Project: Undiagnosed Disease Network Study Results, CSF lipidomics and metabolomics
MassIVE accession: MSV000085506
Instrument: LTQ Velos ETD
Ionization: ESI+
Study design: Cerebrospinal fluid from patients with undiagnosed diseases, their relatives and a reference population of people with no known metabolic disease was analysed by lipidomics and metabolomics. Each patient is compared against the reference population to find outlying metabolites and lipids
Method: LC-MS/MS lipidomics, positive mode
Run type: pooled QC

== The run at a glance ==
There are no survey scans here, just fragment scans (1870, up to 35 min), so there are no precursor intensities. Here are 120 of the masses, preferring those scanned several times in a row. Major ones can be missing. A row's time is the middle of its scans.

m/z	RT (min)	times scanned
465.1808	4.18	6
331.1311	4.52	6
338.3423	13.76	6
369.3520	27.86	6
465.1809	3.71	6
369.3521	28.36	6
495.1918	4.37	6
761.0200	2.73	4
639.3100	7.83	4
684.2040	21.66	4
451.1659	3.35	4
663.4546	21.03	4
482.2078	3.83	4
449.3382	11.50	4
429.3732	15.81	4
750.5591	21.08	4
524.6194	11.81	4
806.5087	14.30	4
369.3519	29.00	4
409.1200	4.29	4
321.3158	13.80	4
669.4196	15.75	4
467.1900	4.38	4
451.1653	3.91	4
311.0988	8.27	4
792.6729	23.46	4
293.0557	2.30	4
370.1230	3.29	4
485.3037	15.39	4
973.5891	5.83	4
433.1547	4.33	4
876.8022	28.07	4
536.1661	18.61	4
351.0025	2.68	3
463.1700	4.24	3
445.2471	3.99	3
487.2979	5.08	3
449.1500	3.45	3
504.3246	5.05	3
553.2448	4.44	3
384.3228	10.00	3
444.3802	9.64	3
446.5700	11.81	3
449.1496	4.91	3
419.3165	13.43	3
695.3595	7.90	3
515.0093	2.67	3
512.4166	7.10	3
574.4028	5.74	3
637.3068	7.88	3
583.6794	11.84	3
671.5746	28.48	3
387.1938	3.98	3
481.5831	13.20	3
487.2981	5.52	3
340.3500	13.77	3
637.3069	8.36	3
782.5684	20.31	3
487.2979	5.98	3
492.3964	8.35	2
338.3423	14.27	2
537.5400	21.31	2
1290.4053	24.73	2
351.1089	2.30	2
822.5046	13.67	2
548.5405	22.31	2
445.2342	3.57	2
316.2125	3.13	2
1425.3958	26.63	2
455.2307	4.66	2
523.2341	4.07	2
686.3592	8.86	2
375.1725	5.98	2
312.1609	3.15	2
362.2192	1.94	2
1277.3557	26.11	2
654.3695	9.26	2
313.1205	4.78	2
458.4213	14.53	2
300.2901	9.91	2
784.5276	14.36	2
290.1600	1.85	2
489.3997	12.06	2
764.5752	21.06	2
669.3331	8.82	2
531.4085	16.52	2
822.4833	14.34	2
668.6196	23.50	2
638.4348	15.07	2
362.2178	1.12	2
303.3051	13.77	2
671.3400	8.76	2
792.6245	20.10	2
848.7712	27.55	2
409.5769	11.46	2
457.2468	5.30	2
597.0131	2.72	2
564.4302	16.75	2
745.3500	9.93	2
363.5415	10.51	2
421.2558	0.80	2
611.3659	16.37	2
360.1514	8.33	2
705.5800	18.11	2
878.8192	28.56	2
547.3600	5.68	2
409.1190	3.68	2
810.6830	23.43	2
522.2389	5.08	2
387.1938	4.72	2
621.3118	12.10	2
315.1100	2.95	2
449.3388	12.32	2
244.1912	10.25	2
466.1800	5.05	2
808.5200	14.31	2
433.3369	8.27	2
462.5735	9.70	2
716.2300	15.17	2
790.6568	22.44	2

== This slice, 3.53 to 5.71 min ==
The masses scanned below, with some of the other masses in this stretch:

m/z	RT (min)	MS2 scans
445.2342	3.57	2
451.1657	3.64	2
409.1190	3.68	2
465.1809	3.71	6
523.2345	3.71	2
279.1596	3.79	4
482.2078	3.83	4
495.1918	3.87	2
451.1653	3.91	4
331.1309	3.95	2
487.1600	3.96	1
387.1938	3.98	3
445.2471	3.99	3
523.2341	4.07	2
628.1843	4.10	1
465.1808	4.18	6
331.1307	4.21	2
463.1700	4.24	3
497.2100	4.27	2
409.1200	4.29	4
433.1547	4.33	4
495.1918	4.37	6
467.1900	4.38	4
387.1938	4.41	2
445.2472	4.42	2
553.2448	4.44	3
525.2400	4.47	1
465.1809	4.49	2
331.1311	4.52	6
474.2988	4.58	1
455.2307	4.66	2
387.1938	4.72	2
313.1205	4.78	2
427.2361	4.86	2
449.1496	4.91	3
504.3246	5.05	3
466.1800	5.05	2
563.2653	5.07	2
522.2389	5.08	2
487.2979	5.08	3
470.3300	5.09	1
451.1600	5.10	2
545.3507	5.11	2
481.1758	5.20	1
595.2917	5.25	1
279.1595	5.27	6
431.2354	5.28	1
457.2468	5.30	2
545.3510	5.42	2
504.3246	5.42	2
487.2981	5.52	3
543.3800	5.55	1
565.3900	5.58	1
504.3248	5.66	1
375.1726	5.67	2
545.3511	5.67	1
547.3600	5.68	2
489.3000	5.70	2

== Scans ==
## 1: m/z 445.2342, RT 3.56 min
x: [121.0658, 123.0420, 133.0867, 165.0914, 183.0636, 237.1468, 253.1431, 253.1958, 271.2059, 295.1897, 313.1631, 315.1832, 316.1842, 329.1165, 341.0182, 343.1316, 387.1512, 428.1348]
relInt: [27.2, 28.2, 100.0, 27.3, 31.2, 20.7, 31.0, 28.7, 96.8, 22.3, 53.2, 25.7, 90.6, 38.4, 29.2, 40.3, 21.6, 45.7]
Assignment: Fragments with one fitting formula: 133.0867 C6H13O3+, 121.0658 C8H9O+. Possible markers: 133.0867 (polyethylene glycol unit).

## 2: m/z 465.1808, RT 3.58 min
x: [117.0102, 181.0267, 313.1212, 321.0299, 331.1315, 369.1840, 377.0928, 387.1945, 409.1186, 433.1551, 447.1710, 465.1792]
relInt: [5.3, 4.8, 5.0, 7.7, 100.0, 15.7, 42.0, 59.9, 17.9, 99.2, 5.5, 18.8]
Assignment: Precursor loses CH4O to 433.1551, C4H8 to 409.1186. Ranked ion formulas (unconfirmed): C20H35O8P2+ 0.59. Top candidate: [M+H]+ of C20H34O8P2. Assuming C20H35O8P2+: fragment formulas: 447.1710 C20H33O7P2+, 433.1551 C19H31O7P2+, 409.1186 C16H27O8P2+, 377.0928 C15H23O7P2+, 369.1840 C19H30O5P+, 321.0299 C11H15O7P2+, 313.1212 C15H22O5P+, 181.0267 C5H10O5P+.

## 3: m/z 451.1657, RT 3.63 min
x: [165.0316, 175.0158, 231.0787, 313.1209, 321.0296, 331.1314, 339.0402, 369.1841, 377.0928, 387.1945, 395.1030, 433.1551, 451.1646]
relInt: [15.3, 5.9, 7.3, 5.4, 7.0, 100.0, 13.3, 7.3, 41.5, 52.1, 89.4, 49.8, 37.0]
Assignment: Precursor loses H2O to 433.1551, C4H8 to 395.1030. Ranked ion formulas (unconfirmed): C19H33O8P2+ 0.49.

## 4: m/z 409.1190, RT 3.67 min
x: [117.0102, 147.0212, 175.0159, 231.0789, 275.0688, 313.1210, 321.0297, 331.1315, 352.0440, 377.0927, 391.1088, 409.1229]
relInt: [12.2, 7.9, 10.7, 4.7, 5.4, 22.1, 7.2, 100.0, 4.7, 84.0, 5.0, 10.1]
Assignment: Likely metal adduct ion.

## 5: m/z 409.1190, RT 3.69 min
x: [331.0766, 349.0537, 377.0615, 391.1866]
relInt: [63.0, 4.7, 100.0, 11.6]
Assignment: Likely metal adduct ion. This scan alone may not settle the call.

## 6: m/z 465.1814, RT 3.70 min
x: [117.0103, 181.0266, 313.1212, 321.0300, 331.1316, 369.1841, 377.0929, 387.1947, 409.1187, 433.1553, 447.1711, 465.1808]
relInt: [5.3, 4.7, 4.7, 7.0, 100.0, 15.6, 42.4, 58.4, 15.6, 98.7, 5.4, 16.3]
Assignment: Precursor loses CH4O to 433.1553, C4H8 to 409.1187. Ranked ion formulas (unconfirmed): C20H35O8P2+ 0.47.

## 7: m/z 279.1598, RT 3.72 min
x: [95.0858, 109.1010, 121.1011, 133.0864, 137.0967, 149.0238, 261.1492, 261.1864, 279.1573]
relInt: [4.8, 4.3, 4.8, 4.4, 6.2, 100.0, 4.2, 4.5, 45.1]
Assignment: Likely formula C16H22O4 ([M+H]+, ion C16H23O4+).
Peaks: 95.0858 C7H11+ loss of C9H12O4 | 109.1010 C8H13+ loss of C8H10O4 | 121.1011 C9H13+ loss of C7H10O4 | 137.0967 C9H13O+ loss of C7H10O3 | 149.0238 C8H5O3+ loss of C8H18O | 261.1492 C16H21O3+ loss of H2O | 279.1573 C16H23O4+ precursor
Possible structures for C16H22O4 [M+H]+ (probability): 16% Dibutyl phthalate, CCCCOC(=O)c1ccccc1C(=O)OCCCC | 84% not listed

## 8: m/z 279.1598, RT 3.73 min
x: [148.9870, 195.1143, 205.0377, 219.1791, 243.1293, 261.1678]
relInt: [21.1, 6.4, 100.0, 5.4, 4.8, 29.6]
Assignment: Composition C16H23O4+; not identified further. This scan alone may not settle the call. Much of the strong signal is not assigned to this ion.

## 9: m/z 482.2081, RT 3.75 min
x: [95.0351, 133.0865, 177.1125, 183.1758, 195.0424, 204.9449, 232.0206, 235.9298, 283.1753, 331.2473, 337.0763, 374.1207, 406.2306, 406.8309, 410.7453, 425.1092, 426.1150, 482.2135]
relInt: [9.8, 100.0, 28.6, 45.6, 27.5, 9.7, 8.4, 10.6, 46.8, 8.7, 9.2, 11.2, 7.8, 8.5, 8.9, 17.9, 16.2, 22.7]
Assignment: Fragments with one fitting formula: 133.0865 C6H13O3+, 95.0351 C3H3N4+. Possible markers: 133.0865 (polyethylene glycol unit).

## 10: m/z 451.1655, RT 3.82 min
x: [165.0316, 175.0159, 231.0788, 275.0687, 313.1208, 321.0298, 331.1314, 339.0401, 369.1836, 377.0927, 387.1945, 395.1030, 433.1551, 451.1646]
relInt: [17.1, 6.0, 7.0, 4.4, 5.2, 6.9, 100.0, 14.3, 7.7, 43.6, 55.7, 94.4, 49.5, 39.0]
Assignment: Precursor loses H2O to 433.1551, C4H8 to 395.1030. Ranked ion formulas (unconfirmed): C19H33O8P2+ 0.50. Top candidate: [M+H]+ of C19H32O8P2. Assuming C19H33O8P2+: peaks explained: 433.1551 C19H31O7P2+, 395.1030 C15H25O8P2+, 377.0927 C15H23O7P2+, 369.1836 C19H30O5P+, 339.0401 C11H17O8P2+, 321.0298 C11H15O7P2+, 313.1208 C15H22O5P+, 231.0788 C10H16O4P+, 175.0159 C6H8O4P+, 165.0316 C5H10O4P+.

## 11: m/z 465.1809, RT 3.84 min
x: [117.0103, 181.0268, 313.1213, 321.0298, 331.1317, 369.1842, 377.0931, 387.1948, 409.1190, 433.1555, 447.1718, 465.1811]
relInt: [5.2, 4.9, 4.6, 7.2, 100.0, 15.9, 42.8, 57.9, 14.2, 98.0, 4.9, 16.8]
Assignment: Precursor loses CH4O to 433.1555, C4H8 to 409.1190. Ranked ion formulas (unconfirmed): C20H35O8P2+ 0.58. Top candidate: [M+H]+ of C20H34O8P2. Assuming C20H35O8P2+: fragment formulas: 447.1718 C20H33O7P2+, 433.1555 C19H31O7P2+, 409.1190 C16H27O8P2+, 377.0931 C15H23O7P2+, 369.1842 C19H30O5P+, 321.0298 C11H15O7P2+, 313.1213 C15H22O5P+, 181.0268 C5H10O5P+.

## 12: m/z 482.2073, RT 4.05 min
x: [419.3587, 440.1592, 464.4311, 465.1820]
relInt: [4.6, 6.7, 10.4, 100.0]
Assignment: Precursor loses NH3 to 465.1820. Ranked ion formulas (unconfirmed): C26H32ClF3NO2+ 0.24; C25H32F3NO3P+ 0.15.

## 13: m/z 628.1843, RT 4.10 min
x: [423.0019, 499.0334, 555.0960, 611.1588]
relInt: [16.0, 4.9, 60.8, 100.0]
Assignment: Precursor loses NH3 to 611.1588. Ranked ion formulas (unconfirmed): C22H34N3O18+ 0.59; C25H35NNaO16+ 0.26; C20H39NO19P+ 0.09. Assuming C22H34N3O18+: assigned ions: 611.1588 C22H31N2O18+, 555.0960 C18H23N2O18+, 499.0334 C14H15N2O18+, 423.0019 C8H11N2O18+.

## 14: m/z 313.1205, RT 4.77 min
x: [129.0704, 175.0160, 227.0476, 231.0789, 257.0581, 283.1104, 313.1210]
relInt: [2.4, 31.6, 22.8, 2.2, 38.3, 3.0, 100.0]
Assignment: Precursor loses C4H8 to 257.0581. Ranked ion formulas (unconfirmed): C15H22O5P+ 0.65; C20H18NaO2+ 0.12. Top candidate: [M+H]+ of C15H21O5P. Assuming C15H22O5P+: peaks explained: 283.1104 C14H20O4P+, 257.0581 C11H14O5P+, 231.0789 C10H16O4P+, 227.0476 C10H12O4P+, 175.0160 C6H8O4P+, 129.0704 C10H9+.

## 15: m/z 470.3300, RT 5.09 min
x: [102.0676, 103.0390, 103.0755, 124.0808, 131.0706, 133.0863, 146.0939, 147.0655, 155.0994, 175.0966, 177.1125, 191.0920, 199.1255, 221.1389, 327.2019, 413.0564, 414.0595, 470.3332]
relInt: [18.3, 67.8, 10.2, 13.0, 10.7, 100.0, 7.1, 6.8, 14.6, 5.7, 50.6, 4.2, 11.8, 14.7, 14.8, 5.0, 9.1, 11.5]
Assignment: Fragments with one fitting formula: 147.0655 C6H11O4+, 133.0863 C6H13O3+, 131.0706 C6H11O3+, 103.0755 C5H11O2+, 103.0390 C4H7O3+. Possible markers: 133.0863 (polyethylene glycol unit).

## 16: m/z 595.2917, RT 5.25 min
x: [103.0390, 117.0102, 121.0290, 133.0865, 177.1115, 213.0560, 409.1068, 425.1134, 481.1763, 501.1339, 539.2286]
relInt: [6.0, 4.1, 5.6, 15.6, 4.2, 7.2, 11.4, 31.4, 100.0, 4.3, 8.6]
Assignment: Fragments with one fitting formula: 133.0865 C6H13O3+, 103.0390 C4H7O3+. Possible markers: 133.0865 (polyethylene glycol unit).

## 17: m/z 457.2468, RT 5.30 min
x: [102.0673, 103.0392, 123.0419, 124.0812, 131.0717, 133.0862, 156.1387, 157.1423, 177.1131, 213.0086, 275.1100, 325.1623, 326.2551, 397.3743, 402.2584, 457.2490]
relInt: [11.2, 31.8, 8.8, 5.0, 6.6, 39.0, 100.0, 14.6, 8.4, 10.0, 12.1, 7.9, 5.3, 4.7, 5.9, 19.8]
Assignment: Fragments with one fitting formula: 156.1387 C9H18NO+, 133.0862 C6H13O3+, 103.0392 C4H7O3+. Possible markers: 133.0862 (polyethylene glycol unit).

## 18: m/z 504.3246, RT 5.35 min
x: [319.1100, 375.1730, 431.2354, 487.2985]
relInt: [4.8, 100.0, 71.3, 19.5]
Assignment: Ion formula probably C29H47NO4P+.
Peaks: 319.1100 C17H20O4P+ loss of C12H27N | 375.1730 C21H28O4P+ loss of C8H19N | 431.2354 C25H36O4P+ loss of C4H11N | 487.2985 C29H44O4P+ loss of NH3
Possible structures for C29H43O4P [M+NH4]+ (probability): 47% CC(C)(C)c1cc2c(c(C(C)(C)C)c1)OP(=O)(O)Oc1c(cc(C(C)(C)C)cc1C(C)(C)C)C2 | 53% not listed

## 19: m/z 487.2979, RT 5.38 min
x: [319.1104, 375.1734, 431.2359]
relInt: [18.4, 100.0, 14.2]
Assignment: Tentatively CC(C)(C)c1cc2c(c(C(C)(C)C)c1)OP(=O)(O)Oc1c(cc(C(C)(C)C)cc1C(C)(C)C)C2 (C29H43O4P, [M+H]+). Likely class: Organic phosphoric acids and derivatives.
Peaks: 319.1104 C17H20O4P+ loss of C12H24 | 375.1734 C21H28O4P+ loss of C8H16 | 431.2359 C25H36O4P+ loss of C4H8
Possible structures for C29H43O4P [M+H]+ (probability): 54% CC(C)(C)c1cc2c(c(C(C)(C)C)c1)OP(=O)(O)Oc1c(cc(C(C)(C)C)cc1C(C)(C)C)C2 | 4% CC(C)(C)c1ccc2c(C(C)(C)C)c1Cc1c(C(C)(C)C)ccc(c1C(C)(C)C)OP(=O)(O)O2 | 4% COP1(=O)Oc2c(cc(C(C)(C)C)cc2C(C)(C)C)-c2cc(C(C)(C)C)cc(C(C)(C)C)c2O1 | 4% CC(C)(C)c1cc2c(c(C(C)(C)C)c1)Cc1c(cc(C(C)(C)C)cc1C(C)(C)C)OP(=O)(O)O2 | 34% not listed

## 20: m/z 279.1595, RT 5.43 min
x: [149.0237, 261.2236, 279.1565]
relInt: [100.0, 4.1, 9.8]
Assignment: Tentatively Dibutyl phthalate, CCCCOC(=O)c1ccccc1C(=O)OCCCC or a related isomer (C16H22O4, [M+H]+).
Peaks: 149.0237 C8H5O3+ loss of C8H18O | 279.1565 C16H23O4+ precursor

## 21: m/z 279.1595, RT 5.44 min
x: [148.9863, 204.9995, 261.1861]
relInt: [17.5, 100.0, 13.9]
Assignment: Composition C16H23O4+; not identified further. This scan alone may not settle the call. Much of the strong signal is not assigned to this ion.

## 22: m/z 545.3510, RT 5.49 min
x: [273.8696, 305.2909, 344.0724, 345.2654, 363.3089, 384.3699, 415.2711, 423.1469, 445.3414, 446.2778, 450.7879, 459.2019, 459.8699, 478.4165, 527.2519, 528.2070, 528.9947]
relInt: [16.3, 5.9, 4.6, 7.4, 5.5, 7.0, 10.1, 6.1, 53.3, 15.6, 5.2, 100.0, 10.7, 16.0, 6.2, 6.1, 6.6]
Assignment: Ion formula probably C31H50N2O4P+. This ion alone may not settle the call. Much of the strong signal is not assigned to this ion.

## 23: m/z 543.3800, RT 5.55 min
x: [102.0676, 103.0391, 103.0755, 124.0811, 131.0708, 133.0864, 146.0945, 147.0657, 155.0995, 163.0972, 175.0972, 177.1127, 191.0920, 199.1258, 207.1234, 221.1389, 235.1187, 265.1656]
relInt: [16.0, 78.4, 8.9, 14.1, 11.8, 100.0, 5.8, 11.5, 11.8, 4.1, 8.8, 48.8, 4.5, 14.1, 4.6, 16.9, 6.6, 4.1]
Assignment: Fragments with one fitting formula: 133.0864 C6H13O3+, 131.0708 C6H11O3+, 103.0755 C5H11O2+, 103.0391 C4H7O3+. Possible markers: 133.0864 (polyethylene glycol unit).

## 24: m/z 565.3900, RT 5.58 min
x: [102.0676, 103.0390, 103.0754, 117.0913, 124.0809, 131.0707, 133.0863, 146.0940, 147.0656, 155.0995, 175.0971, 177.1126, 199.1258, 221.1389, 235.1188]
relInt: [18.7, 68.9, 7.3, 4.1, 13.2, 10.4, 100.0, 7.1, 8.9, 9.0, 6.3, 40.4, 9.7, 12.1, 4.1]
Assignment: Fragments with one fitting formula: 133.0863 C6H13O3+, 131.0707 C6H11O3+, 103.0754 C5H11O2+, 103.0390 C4H7O3+. Possible markers: 133.0863 (polyethylene glycol unit).

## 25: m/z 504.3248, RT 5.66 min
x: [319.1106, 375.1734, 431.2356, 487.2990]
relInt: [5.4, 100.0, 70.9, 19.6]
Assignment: Ion formula probably C29H47NO4P+.
Peaks: 319.1106 C17H20O4P+ loss of C12H27N | 375.1734 C21H28O4P+ loss of C8H19N | 431.2356 C25H36O4P+ loss of C4H11N | 487.2990 C29H44O4P+ loss of NH3
Possible structures for C29H43O4P [M+NH4]+ (probability): 47% CC(C)(C)c1cc2c(c(C(C)(C)C)c1)OP(=O)(O)Oc1c(cc(C(C)(C)C)cc1C(C)(C)C)C2 | 53% not listed

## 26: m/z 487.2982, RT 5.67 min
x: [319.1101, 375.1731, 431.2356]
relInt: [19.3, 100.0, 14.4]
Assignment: Tentatively CC(C)(C)c1cc2c(c(C(C)(C)C)c1)OP(=O)(O)Oc1c(cc(C(C)(C)C)cc1C(C)(C)C)C2 (C29H43O4P, [M+H]+). Likely class: Organic phosphoric acids and derivatives.
Peaks: 319.1101 C17H20O4P+ loss of C12H24 | 375.1731 C21H28O4P+ loss of C8H16 | 431.2356 C25H36O4P+ loss of C4H8
Possible structures for C29H43O4P [M+H]+ (probability): 54% CC(C)(C)c1cc2c(c(C(C)(C)C)c1)OP(=O)(O)Oc1c(cc(C(C)(C)C)cc1C(C)(C)C)C2 | 4% CC(C)(C)c1ccc2c(C(C)(C)C)c1Cc1c(C(C)(C)C)ccc(c1C(C)(C)C)OP(=O)(O)O2 | 4% COP1(=O)Oc2c(cc(C(C)(C)C)cc2C(C)(C)C)-c2cc(C(C)(C)C)cc(C(C)(C)C)c2O1 | 4% CC(C)(C)c1cc2c(c(C(C)(C)C)c1)Cc1c(cc(C(C)(C)C)cc1C(C)(C)C)OP(=O)(O)O2 | 34% not listed

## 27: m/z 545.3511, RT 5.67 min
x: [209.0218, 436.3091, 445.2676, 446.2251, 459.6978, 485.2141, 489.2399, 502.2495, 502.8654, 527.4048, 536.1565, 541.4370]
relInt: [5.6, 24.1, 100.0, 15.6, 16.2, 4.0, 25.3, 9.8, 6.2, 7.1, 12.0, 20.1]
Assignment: Ion formula probably C31H50N2O4P+. This ion alone may not settle the call.

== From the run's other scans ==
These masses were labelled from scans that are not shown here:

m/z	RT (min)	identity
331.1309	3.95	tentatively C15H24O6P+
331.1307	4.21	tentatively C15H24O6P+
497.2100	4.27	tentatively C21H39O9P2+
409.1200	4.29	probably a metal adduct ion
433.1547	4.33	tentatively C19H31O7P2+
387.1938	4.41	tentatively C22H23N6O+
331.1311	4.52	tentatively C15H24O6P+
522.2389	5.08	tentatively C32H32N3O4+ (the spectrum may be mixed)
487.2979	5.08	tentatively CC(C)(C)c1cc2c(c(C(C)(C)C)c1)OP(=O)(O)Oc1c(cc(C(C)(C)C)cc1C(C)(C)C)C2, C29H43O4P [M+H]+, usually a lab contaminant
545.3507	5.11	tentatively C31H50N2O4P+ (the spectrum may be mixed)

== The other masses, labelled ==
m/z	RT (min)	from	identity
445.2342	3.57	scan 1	unassigned
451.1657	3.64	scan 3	unassigned
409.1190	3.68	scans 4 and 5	probably a metal adduct ion
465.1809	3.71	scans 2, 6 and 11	unassigned
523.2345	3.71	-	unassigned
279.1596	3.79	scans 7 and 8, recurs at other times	probably C16H22O4 [M+H]+ (perhaps background, or a peak's tail)
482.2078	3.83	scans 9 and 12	unassigned
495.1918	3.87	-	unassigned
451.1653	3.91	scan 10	unassigned
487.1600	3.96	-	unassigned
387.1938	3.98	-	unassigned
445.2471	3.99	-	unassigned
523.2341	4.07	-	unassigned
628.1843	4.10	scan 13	unassigned
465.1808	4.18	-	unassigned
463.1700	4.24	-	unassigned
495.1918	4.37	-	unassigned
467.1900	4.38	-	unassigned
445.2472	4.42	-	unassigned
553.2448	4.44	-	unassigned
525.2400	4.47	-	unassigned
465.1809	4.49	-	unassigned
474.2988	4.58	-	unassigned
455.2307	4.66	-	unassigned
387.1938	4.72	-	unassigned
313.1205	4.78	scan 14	unassigned
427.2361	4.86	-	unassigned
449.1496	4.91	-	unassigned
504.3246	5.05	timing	probably [M+NH4]+ of the molecule that gives 487.2979 (C29H43O4P), usually a lab contaminant
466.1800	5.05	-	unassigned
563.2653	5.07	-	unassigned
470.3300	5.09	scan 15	unassigned
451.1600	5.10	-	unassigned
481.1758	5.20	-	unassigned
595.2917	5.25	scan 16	unassigned
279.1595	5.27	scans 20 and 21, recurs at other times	tentatively Dibutyl phthalate or an isomer, C16H22O4 [M+H]+, usually a lab contaminant (perhaps background, or a peak's tail)
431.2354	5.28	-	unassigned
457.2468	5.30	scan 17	unassigned
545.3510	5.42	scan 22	tentatively C31H50N2O4P+ (the spectrum may be mixed)
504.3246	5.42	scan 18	tentatively C29H47NO4P+
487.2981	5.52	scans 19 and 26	tentatively CC(C)(C)c1cc2c(c(C(C)(C)C)c1)OP(=O)(O)Oc1c(cc(C(C)(C)C)cc1C(C)(C)C)C2, C29H43O4P [M+H]+, usually a lab contaminant
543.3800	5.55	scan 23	unassigned
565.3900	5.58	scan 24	unassigned
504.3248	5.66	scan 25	tentatively C29H47NO4P+
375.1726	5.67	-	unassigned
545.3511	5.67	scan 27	tentatively C31H50N2O4P+
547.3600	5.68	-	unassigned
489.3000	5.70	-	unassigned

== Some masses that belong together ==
- At 5.08 min, 2 masses probably come from one molecule, tentatively CC(C)(C)c1cc2c(c(C(C)(C)C)c1)OP(=O)(O)Oc1c(cc(C(C)(C)C)cc1C(C)(C)C)C2 (C29H43O4P), usually a lab contaminant: 487.2979 [M+H]+ and 504.3246 [M+NH4]+.